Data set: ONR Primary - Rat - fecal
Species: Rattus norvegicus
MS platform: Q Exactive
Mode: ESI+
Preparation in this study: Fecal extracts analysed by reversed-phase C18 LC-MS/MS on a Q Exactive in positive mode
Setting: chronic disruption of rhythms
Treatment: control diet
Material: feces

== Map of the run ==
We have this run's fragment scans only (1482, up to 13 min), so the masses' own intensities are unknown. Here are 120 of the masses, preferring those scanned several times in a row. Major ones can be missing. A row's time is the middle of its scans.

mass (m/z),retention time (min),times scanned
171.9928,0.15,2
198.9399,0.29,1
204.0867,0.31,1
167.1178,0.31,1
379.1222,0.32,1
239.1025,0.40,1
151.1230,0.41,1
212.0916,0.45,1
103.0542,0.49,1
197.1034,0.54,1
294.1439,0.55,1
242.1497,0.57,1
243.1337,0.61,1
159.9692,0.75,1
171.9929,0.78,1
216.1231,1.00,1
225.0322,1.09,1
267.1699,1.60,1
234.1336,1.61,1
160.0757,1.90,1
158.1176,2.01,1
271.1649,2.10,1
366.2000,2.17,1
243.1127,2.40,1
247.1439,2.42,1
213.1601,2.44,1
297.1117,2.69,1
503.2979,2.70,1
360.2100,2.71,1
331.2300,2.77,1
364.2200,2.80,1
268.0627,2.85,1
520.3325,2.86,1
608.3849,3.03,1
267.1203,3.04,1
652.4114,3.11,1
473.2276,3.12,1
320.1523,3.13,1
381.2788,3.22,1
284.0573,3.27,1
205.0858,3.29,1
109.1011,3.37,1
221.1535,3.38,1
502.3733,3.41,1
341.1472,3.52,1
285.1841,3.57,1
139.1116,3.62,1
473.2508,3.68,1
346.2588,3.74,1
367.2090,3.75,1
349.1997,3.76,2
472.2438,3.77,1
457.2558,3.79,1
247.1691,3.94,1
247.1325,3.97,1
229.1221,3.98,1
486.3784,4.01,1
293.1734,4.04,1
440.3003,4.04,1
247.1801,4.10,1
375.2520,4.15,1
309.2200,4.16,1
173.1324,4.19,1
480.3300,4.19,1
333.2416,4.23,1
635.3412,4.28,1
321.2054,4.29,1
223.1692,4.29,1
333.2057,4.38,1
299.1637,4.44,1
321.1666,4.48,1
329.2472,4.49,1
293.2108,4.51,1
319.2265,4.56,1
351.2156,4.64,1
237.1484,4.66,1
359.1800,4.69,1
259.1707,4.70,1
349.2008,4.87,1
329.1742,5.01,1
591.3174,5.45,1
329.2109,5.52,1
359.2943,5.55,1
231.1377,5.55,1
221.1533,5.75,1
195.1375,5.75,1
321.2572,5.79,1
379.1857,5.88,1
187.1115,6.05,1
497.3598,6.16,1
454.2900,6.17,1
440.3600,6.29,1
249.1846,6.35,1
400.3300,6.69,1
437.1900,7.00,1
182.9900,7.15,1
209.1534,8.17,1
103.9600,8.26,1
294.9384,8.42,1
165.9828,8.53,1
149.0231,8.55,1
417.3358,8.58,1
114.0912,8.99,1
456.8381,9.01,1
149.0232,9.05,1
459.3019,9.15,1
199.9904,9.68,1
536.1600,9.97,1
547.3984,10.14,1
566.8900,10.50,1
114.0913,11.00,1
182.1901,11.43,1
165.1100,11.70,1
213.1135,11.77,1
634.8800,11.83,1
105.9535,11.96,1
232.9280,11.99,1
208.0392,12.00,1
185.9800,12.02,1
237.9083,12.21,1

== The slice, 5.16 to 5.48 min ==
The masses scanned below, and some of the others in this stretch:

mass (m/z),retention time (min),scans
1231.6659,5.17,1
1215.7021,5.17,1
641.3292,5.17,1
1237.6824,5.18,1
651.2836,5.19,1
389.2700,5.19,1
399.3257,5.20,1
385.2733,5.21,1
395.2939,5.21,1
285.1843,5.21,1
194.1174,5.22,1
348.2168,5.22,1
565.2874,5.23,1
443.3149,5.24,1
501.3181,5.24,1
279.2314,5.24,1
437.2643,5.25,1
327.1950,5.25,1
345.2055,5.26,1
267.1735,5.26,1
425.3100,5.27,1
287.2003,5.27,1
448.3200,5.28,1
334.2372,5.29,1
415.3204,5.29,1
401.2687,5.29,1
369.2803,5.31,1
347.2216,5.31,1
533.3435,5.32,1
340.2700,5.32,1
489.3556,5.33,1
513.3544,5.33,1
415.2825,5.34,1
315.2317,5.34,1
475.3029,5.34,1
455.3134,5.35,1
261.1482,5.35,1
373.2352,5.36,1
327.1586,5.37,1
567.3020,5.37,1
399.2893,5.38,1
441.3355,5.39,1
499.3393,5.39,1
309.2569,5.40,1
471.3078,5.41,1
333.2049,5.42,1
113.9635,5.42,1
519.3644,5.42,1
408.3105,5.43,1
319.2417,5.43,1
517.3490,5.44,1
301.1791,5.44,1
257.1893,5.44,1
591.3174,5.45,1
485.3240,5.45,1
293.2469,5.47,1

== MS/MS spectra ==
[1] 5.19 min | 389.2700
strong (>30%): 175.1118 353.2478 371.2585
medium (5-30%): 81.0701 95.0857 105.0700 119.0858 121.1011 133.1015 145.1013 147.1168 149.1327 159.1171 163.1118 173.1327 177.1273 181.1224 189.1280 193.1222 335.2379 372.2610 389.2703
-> The ion is C24H37O4+. Confidence 1.00. Likely class: Steroids and steroid derivatives.
Assigned peaks:
  m/z 81.0701 C6H9+
  m/z 95.0857 C7H11+
  m/z 105.0700 C8H9+
  m/z 119.0858 C9H11+
  m/z 121.1011 C9H13+
  m/z 133.1015 C10H13+
  m/z 145.1013 C11H13+
  m/z 147.1168 C11H15+
  m/z 149.1327 C11H17+
  m/z 159.1171 C12H15+
  m/z 163.1118 C11H15O+
  m/z 173.1327 C13H17+
  m/z 175.1118 C12H15O+
  m/z 177.1273 C12H17O+
  m/z 181.1224 C11H17O2+
  m/z 189.1280 C13H17O+
  m/z 193.1222 C12H17O2+
  m/z 335.2379 C24H31O+ loss of 3 H2O
  m/z 353.2478 C24H33O2+ loss of 2 H2O
  m/z 371.2585 C24H35O3+ loss of H2O
  m/z 389.2703 C24H37O4+ (precursor)

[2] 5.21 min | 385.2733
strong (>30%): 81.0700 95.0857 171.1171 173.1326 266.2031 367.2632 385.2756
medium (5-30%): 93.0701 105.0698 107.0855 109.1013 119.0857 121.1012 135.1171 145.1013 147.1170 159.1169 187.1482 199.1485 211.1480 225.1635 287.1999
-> Level 3: related to the [M+H-2H2O]+ ion of Muricholic acid, CC(CCC(=O)O)C1CCC2C3C(O)C(O)C4CC(O)CCC4(C)C3CCC12C, with +C (+12.0000 Da). Ion formula C25H37O3+. The link is tentative.
Assigned peaks:
  m/z 81.0700 C6H9+
  m/z 93.0701 C7H9+
  m/z 95.0857 C7H11+
  m/z 105.0698 C8H9+
  m/z 107.0855 C8H11+
  m/z 109.1013 C8H13+
  m/z 119.0857 C9H11+
  m/z 121.1012 C9H13+
  m/z 135.1171 C10H15+
  m/z 145.1013 C11H13+
  m/z 147.1170 C11H15+
  m/z 159.1169 C12H15+
  m/z 171.1171 C13H15+
  m/z 173.1326 C13H17+
  m/z 187.1482 C14H19+
  m/z 199.1485 C15H19+
  m/z 211.1480 C16H19+
  m/z 225.1635 C17H21+
  m/z 266.2031 C20H26+•
  m/z 367.2632 C25H35O2+ loss of H2O
  m/z 385.2756 C25H37O3+ (precursor)

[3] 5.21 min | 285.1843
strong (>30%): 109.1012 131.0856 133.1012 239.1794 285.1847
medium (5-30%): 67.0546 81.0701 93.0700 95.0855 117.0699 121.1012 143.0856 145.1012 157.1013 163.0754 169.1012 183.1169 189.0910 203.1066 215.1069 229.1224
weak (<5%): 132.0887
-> The ion is C19H25O2+. Confidence 1.00.
Assigned peaks:
  m/z 67.0546 C5H7+
  m/z 81.0701 C6H9+
  m/z 93.0700 C7H9+
  m/z 95.0855 C7H11+
  m/z 109.1012 C8H13+
  m/z 117.0699 C9H9+
  m/z 121.1012 C9H13+
  m/z 131.0856 C10H11+
  m/z 133.1012 C10H13+
  m/z 143.0856 C11H11+
  m/z 145.1012 C11H13+
  m/z 157.1013 C12H13+
  m/z 163.0754 C10H11O2+
  m/z 169.1012 C13H13+
  m/z 183.1169 C14H15+
  m/z 189.0910 C12H13O2+ loss of C7H12
  m/z 203.1066 C13H15O2+ loss of C6H10
  m/z 215.1069 C14H15O2+ loss of C5H10
  m/z 229.1224 C15H17O2+ loss of C4H8
  m/z 239.1794 C18H23+ loss of CH2O2
  m/z 285.1847 C19H25O2+ (precursor)

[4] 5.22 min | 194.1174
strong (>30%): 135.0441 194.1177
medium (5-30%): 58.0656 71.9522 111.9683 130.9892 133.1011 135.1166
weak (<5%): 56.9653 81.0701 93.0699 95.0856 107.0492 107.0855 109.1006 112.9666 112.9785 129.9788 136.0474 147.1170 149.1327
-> The ion is C11H16NO2+. Confidence 1.00.
Assigned peaks:
  m/z 58.0656 C3H8N+
  m/z 81.0701 C6H9+
  m/z 93.0699 C7H9+
  m/z 133.1011 C10H13+ loss of CH3NO2
  m/z 135.0441 C8H7O2+ loss of C3H9N
  m/z 135.1166 C10H15+ loss of CHNO2
  m/z 194.1177 C11H16NO2+ (precursor)

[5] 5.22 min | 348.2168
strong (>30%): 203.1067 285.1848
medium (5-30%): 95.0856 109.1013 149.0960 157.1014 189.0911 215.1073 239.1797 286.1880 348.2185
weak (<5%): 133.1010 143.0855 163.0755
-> Likely formula C20H26O4 ([M+NH4]+, ion C20H30NO4+). Confidence 0.99. Likely class: Prenol lipids.
Assigned peaks:
  m/z 95.0856 C7H11+
  m/z 109.1013 C8H13+
  m/z 133.1010 C10H13+
  m/z 143.0855 C11H11+
  m/z 149.0960 C10H13O+
  m/z 157.1014 C12H13+
  m/z 163.0755 C10H11O2+
  m/z 189.0911 C12H13O2+
  m/z 203.1067 C13H15O2+
  m/z 215.1073 C14H15O2+
  m/z 239.1797 C18H23+
  m/z 285.1848 C19H25O2+ loss of CH5NO2
  m/z 348.2185 C20H30NO4+ (precursor)
Possible structures for C20H26O4 [M+NH4]+ (probability):
  CC(C(=O)O)c1ccc2c(c1)CCC1C(C)(C(=O)O)CCCC21C (0.36)
  something else (0.64)

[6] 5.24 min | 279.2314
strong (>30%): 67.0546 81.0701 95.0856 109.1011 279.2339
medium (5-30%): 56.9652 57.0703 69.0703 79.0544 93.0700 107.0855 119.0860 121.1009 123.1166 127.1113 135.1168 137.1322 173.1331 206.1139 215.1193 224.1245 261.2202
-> The ion is C18H31O2+. Confidence 1.00. Likely class: Fatty Acyls.
Assigned peaks:
  m/z 57.0703 C4H9+
  m/z 67.0546 C5H7+
  m/z 69.0703 C5H9+
  m/z 79.0544 C6H7+
  m/z 81.0701 C6H9+
  m/z 93.0700 C7H9+
  m/z 95.0856 C7H11+
  m/z 107.0855 C8H11+
  m/z 109.1011 C8H13+
  m/z 119.0860 C9H11+
  m/z 121.1009 C9H13+
  m/z 123.1166 C9H15+
  m/z 127.1113 C8H15O+
  m/z 135.1168 C10H15+
  m/z 137.1322 C10H17+
  m/z 279.2339 C18H31O2+ (precursor)

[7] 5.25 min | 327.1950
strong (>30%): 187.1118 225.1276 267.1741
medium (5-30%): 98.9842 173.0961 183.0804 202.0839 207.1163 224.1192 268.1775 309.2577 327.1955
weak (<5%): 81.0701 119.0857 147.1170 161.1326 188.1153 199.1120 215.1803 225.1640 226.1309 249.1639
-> The ion is C21H27O3+. Confidence 1.00.
Assigned peaks:
  m/z 147.1170 C11H15+
  m/z 161.1326 C12H17+
  m/z 173.0961 C12H13O+
  m/z 183.0804 C13H11O+
  m/z 187.1118 C13H15O+
  m/z 207.1163 C16H15+
  m/z 225.1276 C16H17O+
  m/z 267.1741 C19H23O+ loss of C2H4O2
  m/z 327.1955 C21H27O3+ (precursor)
Possible structures (probability):
  COC(=O)C1(C)CCCC2(C)C1=CC(=O)c1cc(C(C)C)ccc12 as [M+H]+ (0.20)
  COC(=O)C1(C)CCCC2(C)c3ccc(C(C)C)cc3C(=O)C(O)C12 as [M+H-H2O]+ (0.13)
  something else (0.67)

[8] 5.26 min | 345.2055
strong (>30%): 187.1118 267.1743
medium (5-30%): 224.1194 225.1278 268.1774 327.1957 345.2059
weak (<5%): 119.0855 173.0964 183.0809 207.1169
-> The ion is C21H29O4+. Confidence 1.00. Likely class: Prenol lipids.
Assigned peaks:
  m/z 173.0964 C12H13O+
  m/z 183.0809 C13H11O+
  m/z 187.1118 C13H15O+
  m/z 225.1278 C16H17O+
  m/z 267.1743 C19H23O+ loss of C2H6O3
  m/z 327.1957 C21H27O3+ loss of H2O
  m/z 345.2059 C21H29O4+ (precursor)

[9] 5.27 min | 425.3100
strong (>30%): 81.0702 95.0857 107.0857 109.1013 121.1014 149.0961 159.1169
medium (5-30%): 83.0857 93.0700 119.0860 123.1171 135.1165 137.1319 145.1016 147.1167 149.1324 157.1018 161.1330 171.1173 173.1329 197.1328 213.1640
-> Tentative composition C21H45O8+. The call may need more than this one scan. Confidence 0.51.
Assigned peaks:
  m/z 81.0702 C6H9+
  m/z 83.0857 C6H11+
  m/z 93.0700 C7H9+
  m/z 95.0857 C7H11+
  m/z 107.0857 C8H11+
  m/z 109.1013 C8H13+
  m/z 119.0860 C9H11+
  m/z 121.1014 C9H13+
  m/z 123.1171 C9H15+
  m/z 135.1165 C10H15+
  m/z 137.1319 C10H17+
  m/z 145.1016 C11H13+
  m/z 147.1167 C11H15+
  m/z 149.0961 C10H13O+
  m/z 149.1324 C11H17+
  m/z 157.1018 C12H13+
  m/z 159.1169 C12H15+
  m/z 161.1330 C12H17+
  m/z 171.1173 C13H15+
  m/z 173.1329 C13H17+
  m/z 197.1328 C15H17+
  m/z 213.1640 C16H21+
Possible structures for C21H44O8 [M+H]+ (probability):
  PPG (7), CC(O)COC(C)COC(C)COC(C)COC(C)COC(C)COC(C)CO (0.18)
  something else (0.82)

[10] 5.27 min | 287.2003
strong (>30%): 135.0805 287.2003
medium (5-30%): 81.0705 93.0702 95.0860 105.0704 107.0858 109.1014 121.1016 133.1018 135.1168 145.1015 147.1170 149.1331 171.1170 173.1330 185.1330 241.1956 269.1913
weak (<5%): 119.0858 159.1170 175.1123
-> The ion is C19H27O2+. Confidence 1.00.
Assigned peaks:
  m/z 81.0705 C6H9+
  m/z 93.0702 C7H9+
  m/z 95.0860 C7H11+
  m/z 105.0704 C8H9+
  m/z 107.0858 C8H11+
  m/z 109.1014 C8H13+
  m/z 119.0858 C9H11+
  m/z 121.1016 C9H13+
  m/z 133.1018 C10H13+
  m/z 135.0805 C9H11O+
  m/z 135.1168 C10H15+
  m/z 145.1015 C11H13+
  m/z 147.1170 C11H15+
  m/z 149.1331 C11H17+
  m/z 159.1170 C12H15+
  m/z 171.1170 C13H15+
  m/z 173.1330 C13H17+
  m/z 175.1123 C12H15O+
  m/z 185.1330 C14H17+
  m/z 241.1956 C18H25+ loss of CH2O2
  m/z 287.2003 C19H27O2+ (precursor)

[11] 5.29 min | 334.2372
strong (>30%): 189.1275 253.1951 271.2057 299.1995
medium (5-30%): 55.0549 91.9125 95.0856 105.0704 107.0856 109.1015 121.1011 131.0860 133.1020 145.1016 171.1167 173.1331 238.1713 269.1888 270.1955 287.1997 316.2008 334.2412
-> Likely formula C20H28O3 ([M+NH4]+, ion C20H32NO3+). Confidence 0.96.
Assigned peaks:
  m/z 55.0549 C4H7+
  m/z 95.0856 C7H11+
  m/z 105.0704 C8H9+
  m/z 107.0856 C8H11+
  m/z 109.1015 C8H13+
  m/z 121.1011 C9H13+
  m/z 131.0860 C10H11+
  m/z 133.1020 C10H13+
  m/z 145.1016 C11H13+
  m/z 171.1167 C13H15+
  m/z 173.1331 C13H17+
  m/z 189.1275 C13H17O+
  m/z 238.1713 C18H22+•
  m/z 253.1951 C19H25+
  m/z 271.2057 C19H27O+ loss of CH5NO2
  m/z 287.1997 C19H27O2+ loss of CH5NO
  m/z 334.2412 C20H32NO3+ (precursor)
Possible structures for C20H28O3 [M+NH4]+ (probability):
  CC(C)(O)c1ccc2c(c1)CCC1C(C)(C(=O)O)CCCC21C (0.18)
  Majusanic acid E, CC(CO)c1ccc2c(c1)CCC1C(C)(C(=O)O)CCCC21C (0.06)
  something else (0.76)

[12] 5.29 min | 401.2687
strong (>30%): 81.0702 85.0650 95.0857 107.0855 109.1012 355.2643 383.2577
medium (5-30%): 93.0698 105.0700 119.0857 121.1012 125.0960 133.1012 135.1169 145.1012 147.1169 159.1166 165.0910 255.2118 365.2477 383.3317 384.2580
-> The ion is C25H37O4+. Confidence 0.99.
Assigned peaks:
  m/z 81.0702 C6H9+
  m/z 85.0650 C5H9O+
  m/z 93.0698 C7H9+
  m/z 95.0857 C7H11+
  m/z 105.0700 C8H9+
  m/z 107.0855 C8H11+
  m/z 109.1012 C8H13+
  m/z 119.0857 C9H11+
  m/z 121.1012 C9H13+
  m/z 125.0960 C8H13O+
  m/z 133.1012 C10H13+
  m/z 135.1169 C10H15+
  m/z 145.1012 C11H13+
  m/z 147.1169 C11H15+
  m/z 159.1166 C12H15+
  m/z 165.0910 C10H13O2+
  m/z 255.2118 C19H27+
  m/z 355.2643 C24H35O2+ loss of CH2O2
  m/z 365.2477 C25H33O2+ loss of 2 H2O
  m/z 383.2577 C25H35O3+ loss of H2O

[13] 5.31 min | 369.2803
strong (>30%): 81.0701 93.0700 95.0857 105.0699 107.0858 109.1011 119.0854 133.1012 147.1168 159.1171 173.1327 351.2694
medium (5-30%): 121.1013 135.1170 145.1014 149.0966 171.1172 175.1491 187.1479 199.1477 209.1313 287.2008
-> The ion is C25H37O2+. Confidence 0.99. Likely class: Steroids and steroid derivatives.
Assigned peaks:
  m/z 81.0701 C6H9+
  m/z 93.0700 C7H9+
  m/z 95.0857 C7H11+
  m/z 105.0699 C8H9+
  m/z 107.0858 C8H11+
  m/z 109.1011 C8H13+
  m/z 119.0854 C9H11+
  m/z 121.1013 C9H13+
  m/z 133.1012 C10H13+
  m/z 135.1170 C10H15+
  m/z 145.1014 C11H13+
  m/z 147.1168 C11H15+
  m/z 149.0966 C10H13O+
  m/z 159.1171 C12H15+
  m/z 171.1172 C13H15+
  m/z 173.1327 C13H17+
  m/z 175.1491 C13H19+
  m/z 187.1479 C14H19+
  m/z 199.1477 C15H19+
  m/z 287.2008 C19H27O2+ loss of C6H10
  m/z 351.2694 C25H35O+ loss of H2O

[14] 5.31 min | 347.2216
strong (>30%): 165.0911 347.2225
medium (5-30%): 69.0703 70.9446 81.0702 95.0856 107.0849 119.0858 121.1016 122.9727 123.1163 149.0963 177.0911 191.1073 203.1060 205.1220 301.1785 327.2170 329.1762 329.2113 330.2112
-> Likely formula C21H30O4 ([M+H]+, ion C21H31O4+). Confidence 0.92. Likely class: Benzopyrans.
Assigned peaks:
  m/z 69.0703 C5H9+
  m/z 81.0702 C6H9+
  m/z 95.0856 C7H11+
  m/z 107.0849 C8H11+
  m/z 119.0858 C9H11+
  m/z 121.1016 C9H13+
  m/z 123.1163 C9H15+
  m/z 149.0963 C10H13O+
  m/z 165.0911 C10H13O2+
  m/z 177.0911 C11H13O2+
  m/z 191.1073 C12H15O2+
  m/z 203.1060 C13H15O2+
  m/z 205.1220 C13H17O2+
  m/z 329.2113 C21H29O3+ loss of H2O
  m/z 347.2225 C21H31O4+ (precursor)
Possible structures for C21H30O4 [M+H]+ (probability):
  7'-carboxy-alpha-tocotrienol, CC(=CCCC1(C)CCc2c(C)c(O)c(C)c(C)c2O1)CCC(=O)O (0.38)
  CCOC(=O)C(C)=CCCC1(C)CCc2c(C)c(O)c(C)c(C)c2O1 (0.13)
  something else (0.49)

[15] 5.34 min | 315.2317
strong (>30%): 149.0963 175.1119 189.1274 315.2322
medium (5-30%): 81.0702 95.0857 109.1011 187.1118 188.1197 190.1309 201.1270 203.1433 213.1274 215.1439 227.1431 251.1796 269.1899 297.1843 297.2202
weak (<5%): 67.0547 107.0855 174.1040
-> The ion is C21H31O2+. Confidence 0.98.
Assigned peaks:
  m/z 81.0702 C6H9+
  m/z 95.0857 C7H11+
  m/z 109.1011 C8H13+
  m/z 149.0963 C10H13O+
  m/z 175.1119 C12H15O+
  m/z 187.1118 C13H15O+
  m/z 189.1274 C13H17O+
  m/z 201.1270 C14H17O+
  m/z 203.1433 C14H19O+
  m/z 213.1274 C15H17O+
  m/z 215.1439 C15H19O+
  m/z 227.1431 C16H19O+ loss of C5H12O
  m/z 251.1796 C19H23+
  m/z 269.1899 C19H25O+ loss of C2H6O
  m/z 315.2322 C21H31O2+ (precursor)

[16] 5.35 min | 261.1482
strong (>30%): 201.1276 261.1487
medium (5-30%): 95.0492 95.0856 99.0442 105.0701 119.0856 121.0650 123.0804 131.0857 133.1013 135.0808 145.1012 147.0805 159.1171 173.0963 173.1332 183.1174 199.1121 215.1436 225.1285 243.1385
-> The ion is C16H21O3+. Confidence 1.00.
Assigned peaks:
  m/z 95.0492 C6H7O+
  m/z 95.0856 C7H11+
  m/z 99.0442 C5H7O2+
  m/z 105.0701 C8H9+
  m/z 119.0856 C9H11+
  m/z 121.0650 C8H9O+
  m/z 123.0804 C8H11O+
  m/z 131.0857 C10H11+
  m/z 133.1013 C10H13+
  m/z 135.0808 C9H11O+
  m/z 145.1012 C11H13+
  m/z 147.0805 C10H11O+
  m/z 159.1171 C12H15+
  m/z 173.0963 C12H13O+ loss of C4H8O2
  m/z 173.1332 C13H17+ loss of C3H4O3
  m/z 183.1174 C14H15+ loss of C2H6O3
  m/z 199.1121 C14H15O+ loss of C2H6O2
  m/z 201.1276 C14H17O+ loss of C2H4O2
  m/z 215.1436 C15H19O+ loss of CH2O2
  m/z 225.1285 C16H17O+ loss of 2 H2O
  m/z 243.1385 C16H19O2+ loss of H2O
  m/z 261.1487 C16H21O3+ (precursor)

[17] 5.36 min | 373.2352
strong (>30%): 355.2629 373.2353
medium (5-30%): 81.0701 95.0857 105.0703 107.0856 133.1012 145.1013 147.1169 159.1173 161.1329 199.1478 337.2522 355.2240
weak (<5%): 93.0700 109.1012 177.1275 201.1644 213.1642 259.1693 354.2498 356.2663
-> Tentative composition C21H34NaO4+. This ion alone may not settle the call. Confidence 0.60.
Assigned peaks:
  m/z 81.0701 C6H9+
  m/z 93.0700 C7H9+
  m/z 95.0857 C7H11+
  m/z 105.0703 C8H9+
  m/z 107.0856 C8H11+
  m/z 109.1012 C8H13+
  m/z 133.1012 C10H13+
  m/z 145.1013 C11H13+
  m/z 147.1169 C11H15+
  m/z 159.1173 C12H15+
  m/z 161.1329 C12H17+
  m/z 177.1275 C12H17O+
  m/z 199.1478 C15H19+
  m/z 201.1644 C15H21+
  m/z 213.1642 C16H21+
  m/z 259.1693 C17H23O2+
  m/z 355.2240 C21H32NaO3+ loss of H2O
  m/z 373.2353 C21H34NaO4+ (precursor)

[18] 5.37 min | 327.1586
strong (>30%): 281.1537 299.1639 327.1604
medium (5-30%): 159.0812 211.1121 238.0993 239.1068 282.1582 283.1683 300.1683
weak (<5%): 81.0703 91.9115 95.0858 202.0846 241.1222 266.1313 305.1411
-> The ion is C20H23O4+. Confidence 1.00.
Assigned peaks:
  m/z 159.0812 C11H11O+
  m/z 211.1121 C15H15O+
  m/z 239.1068 C16H15O2+ loss of C4H8O2
  m/z 281.1537 C19H21O2+ loss of CH2O2
  m/z 283.1683 C19H23O2+ loss of CO2
  m/z 299.1639 C19H23O3+ loss of CO
  m/z 327.1604 C20H23O4+ (precursor)

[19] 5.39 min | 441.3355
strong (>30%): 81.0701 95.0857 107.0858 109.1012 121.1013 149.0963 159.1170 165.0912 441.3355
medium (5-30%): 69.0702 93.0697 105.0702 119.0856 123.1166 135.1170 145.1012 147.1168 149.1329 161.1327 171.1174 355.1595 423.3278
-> The ion is C29H45O3+. Confidence 1.00.
Assigned peaks:
  m/z 69.0702 C5H9+
  m/z 81.0701 C6H9+
  m/z 93.0697 C7H9+
  m/z 95.0857 C7H11+
  m/z 105.0702 C8H9+
  m/z 107.0858 C8H11+
  m/z 109.1012 C8H13+
  m/z 119.0856 C9H11+
  m/z 121.1013 C9H13+
  m/z 123.1166 C9H15+
  m/z 135.1170 C10H15+
  m/z 145.1012 C11H13+
  m/z 147.1168 C11H15+
  m/z 149.0963 C10H13O+
  m/z 149.1329 C11H17+
  m/z 159.1170 C12H15+
  m/z 161.1327 C12H17+
  m/z 165.0912 C10H13O2+
  m/z 171.1174 C13H15+
  m/z 423.3278 C29H43O2+ loss of H2O
  m/z 441.3355 C29H45O3+ (precursor)
Possible structures (probability):
  13'-hydroxy-alpha-tocotrienol, CC(=CCCC(C)=CCCC(C)=CCCC1(C)CCc2c(C)c(O)c(C)c(C)c2O1)CO as [M+H]+ (0.10)
  CC(C)C1=C2C3CCC4C(C)(CCC5C(C)(C)C(O)CCC54C)C3CCC2(C=O)CC1=O as [M+H]+ (0.06)
  CC(=CCCC(C)=CCCC(C)=CCCC(C)(O)CCc1c(C)c(O)c(C)c(C)c1O)CO as [M+H-H2O]+ (0.04)
  CC1C(=O)CCC2C3(C)CCC4CC5CC(C)(C)CCC5(C)CC4(C)C3C(=O)CC12C=O as [M+H]+ (0.03)
  something else (0.77)

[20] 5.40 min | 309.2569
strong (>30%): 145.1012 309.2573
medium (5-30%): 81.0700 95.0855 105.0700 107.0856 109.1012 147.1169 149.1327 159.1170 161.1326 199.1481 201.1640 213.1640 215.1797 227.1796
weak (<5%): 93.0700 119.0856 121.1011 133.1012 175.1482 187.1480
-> The ion is C23H33+. May be an in-source fragment. Confidence 0.96.
Assigned peaks:
  m/z 81.0700 C6H9+
  m/z 93.0700 C7H9+
  m/z 95.0855 C7H11+
  m/z 105.0700 C8H9+
  m/z 107.0856 C8H11+
  m/z 109.1012 C8H13+
  m/z 119.0856 C9H11+
  m/z 121.1011 C9H13+
  m/z 133.1012 C10H13+
  m/z 145.1012 C11H13+
  m/z 147.1169 C11H15+
  m/z 149.1327 C11H17+
  m/z 159.1170 C12H15+
  m/z 161.1326 C12H17+
  m/z 175.1482 C13H19+
  m/z 187.1480 C14H19+
  m/z 199.1481 C15H19+
  m/z 201.1640 C15H21+
  m/z 213.1640 C16H21+ loss of C7H12
  m/z 215.1797 C16H23+ loss of C7H10
  m/z 227.1796 C17H23+ loss of C6H10
  m/z 309.2573 C23H33+ (precursor)

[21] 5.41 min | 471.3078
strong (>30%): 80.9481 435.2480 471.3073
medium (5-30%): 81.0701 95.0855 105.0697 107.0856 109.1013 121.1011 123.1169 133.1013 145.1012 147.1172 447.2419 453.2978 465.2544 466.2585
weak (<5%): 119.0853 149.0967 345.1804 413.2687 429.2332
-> The ion is C27H44NaO5+. A better scan would help confirm this.

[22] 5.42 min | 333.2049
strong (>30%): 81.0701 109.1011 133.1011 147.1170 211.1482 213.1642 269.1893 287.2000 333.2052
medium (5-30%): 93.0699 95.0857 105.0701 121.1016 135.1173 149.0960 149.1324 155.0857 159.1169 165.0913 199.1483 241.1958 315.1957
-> Likely formula C20H28O4 ([M+H]+, ion C20H29O4+). Confidence 0.93.
Assigned peaks:
  m/z 81.0701 C6H9+
  m/z 93.0699 C7H9+
  m/z 95.0857 C7H11+
  m/z 105.0701 C8H9+
  m/z 109.1011 C8H13+
  m/z 121.1016 C9H13+
  m/z 133.1011 C10H13+
  m/z 135.1173 C10H15+
  m/z 147.1170 C11H15+
  m/z 149.0960 C10H13O+
  m/z 149.1324 C11H17+
  m/z 155.0857 C12H11+
  m/z 159.1169 C12H15+
  m/z 165.0913 C10H13O2+
  m/z 199.1483 C15H19+
  m/z 211.1482 C16H19+
  m/z 213.1642 C16H21+
  m/z 241.1958 C18H25+ loss of C2H4O4
  m/z 269.1893 C19H25O+ loss of CH2O2 + H2O
  m/z 287.2000 C19H27O2+ loss of CH2O2
  m/z 315.1957 C20H27O3+ loss of H2O
  m/z 333.2052 C20H29O4+ (precursor)

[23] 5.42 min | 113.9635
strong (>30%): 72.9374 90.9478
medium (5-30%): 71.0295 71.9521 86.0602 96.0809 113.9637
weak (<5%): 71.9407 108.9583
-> Probably not a sample metabolite as such: iron adduct ion, FeC2H4NO+. Confidence 0.97.

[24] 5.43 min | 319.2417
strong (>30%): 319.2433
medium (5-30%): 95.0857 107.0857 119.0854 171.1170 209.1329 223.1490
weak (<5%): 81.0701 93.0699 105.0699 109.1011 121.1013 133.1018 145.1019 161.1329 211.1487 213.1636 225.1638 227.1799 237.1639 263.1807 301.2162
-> The ion is C24H31+. A better scan would help confirm this. Confidence 0.90.
Assigned peaks:
  m/z 81.0701 C6H9+
  m/z 93.0699 C7H9+
  m/z 95.0857 C7H11+
  m/z 105.0699 C8H9+
  m/z 107.0857 C8H11+
  m/z 109.1011 C8H13+
  m/z 119.0854 C9H11+
  m/z 121.1013 C9H13+
  m/z 133.1018 C10H13+
  m/z 145.1019 C11H13+
  m/z 161.1329 C12H17+
  m/z 171.1170 C13H15+
  m/z 209.1329 C16H17+
  m/z 211.1487 C16H19+
  m/z 213.1636 C16H21+
  m/z 223.1490 C17H19+ loss of C7H12
  m/z 225.1638 C17H21+ loss of C7H10
  m/z 227.1799 C17H23+ loss of C7H8
  m/z 237.1639 C18H21+ loss of C6H10
  m/z 319.2433 C24H31+ (precursor)

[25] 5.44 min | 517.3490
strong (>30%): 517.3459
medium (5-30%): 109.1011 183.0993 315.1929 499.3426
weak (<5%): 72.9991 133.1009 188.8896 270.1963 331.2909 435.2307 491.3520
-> By mass alone: 133.1009 C10H13+, 109.1011 C8H13+.

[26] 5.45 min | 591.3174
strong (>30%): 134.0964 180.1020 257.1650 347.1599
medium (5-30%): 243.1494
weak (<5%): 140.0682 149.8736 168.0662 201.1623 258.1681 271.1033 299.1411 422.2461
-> Likely formula C33H42N4O6 ([M+H]+, ion C33H43N4O6+). Confidence 0.94. Likely class: Tetrapyrroles and derivatives.
Assigned peaks:
  m/z 134.0964 C9H12N+
  m/z 180.1020 C10H14NO2+
  m/z 243.1494 C15H19N2O+
  m/z 257.1650 C16H21N2O+
  m/z 347.1599 C18H23N2O5+

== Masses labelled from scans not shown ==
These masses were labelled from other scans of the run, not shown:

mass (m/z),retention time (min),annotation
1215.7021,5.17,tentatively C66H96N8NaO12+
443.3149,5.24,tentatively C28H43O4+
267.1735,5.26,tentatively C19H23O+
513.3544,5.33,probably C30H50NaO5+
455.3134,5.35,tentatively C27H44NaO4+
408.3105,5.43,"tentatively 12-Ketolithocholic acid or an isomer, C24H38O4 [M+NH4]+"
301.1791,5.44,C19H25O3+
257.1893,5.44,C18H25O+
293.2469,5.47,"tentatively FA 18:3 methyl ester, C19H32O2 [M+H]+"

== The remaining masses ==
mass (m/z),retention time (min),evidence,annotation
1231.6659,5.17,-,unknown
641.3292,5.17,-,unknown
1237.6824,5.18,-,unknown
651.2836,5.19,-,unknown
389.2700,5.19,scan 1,C24H37O4+
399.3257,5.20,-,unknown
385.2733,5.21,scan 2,C25H37O3+
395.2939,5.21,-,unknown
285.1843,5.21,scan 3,C19H25O2+
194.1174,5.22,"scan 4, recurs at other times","C11H16NO2+ (perhaps background, or a peak's tail)"
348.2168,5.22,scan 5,probably C20H26O4 [M+NH4]+
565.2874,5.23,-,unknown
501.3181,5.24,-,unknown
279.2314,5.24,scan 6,C18H31O2+
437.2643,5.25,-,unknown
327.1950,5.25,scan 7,C21H27O3+
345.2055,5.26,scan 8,C21H29O4+
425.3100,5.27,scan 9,tentatively C21H45O8+
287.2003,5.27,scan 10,C19H27O2+
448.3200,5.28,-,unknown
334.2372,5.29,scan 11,probably C20H28O3 [M+NH4]+
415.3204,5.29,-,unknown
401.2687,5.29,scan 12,C25H37O4+
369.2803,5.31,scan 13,C25H37O2+
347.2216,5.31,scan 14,probably C21H30O4 [M+H]+
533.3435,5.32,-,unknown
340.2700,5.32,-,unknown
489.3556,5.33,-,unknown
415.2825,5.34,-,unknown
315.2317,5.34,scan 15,C21H31O2+
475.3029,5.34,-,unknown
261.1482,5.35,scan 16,C16H21O3+
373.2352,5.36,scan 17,tentatively C21H34NaO4+
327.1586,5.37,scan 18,C20H23O4+
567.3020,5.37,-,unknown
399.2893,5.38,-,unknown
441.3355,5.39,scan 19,C29H45O3+
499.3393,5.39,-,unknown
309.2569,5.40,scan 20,probably C23H33+
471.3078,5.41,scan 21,probably C27H44NaO5+
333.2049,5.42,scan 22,probably C20H28O4 [M+H]+
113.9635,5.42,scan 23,probably an iron adduct ion
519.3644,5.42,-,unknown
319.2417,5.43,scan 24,probably C24H31+
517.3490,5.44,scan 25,unknown
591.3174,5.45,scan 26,probably C33H42N4O6 [M+H]+
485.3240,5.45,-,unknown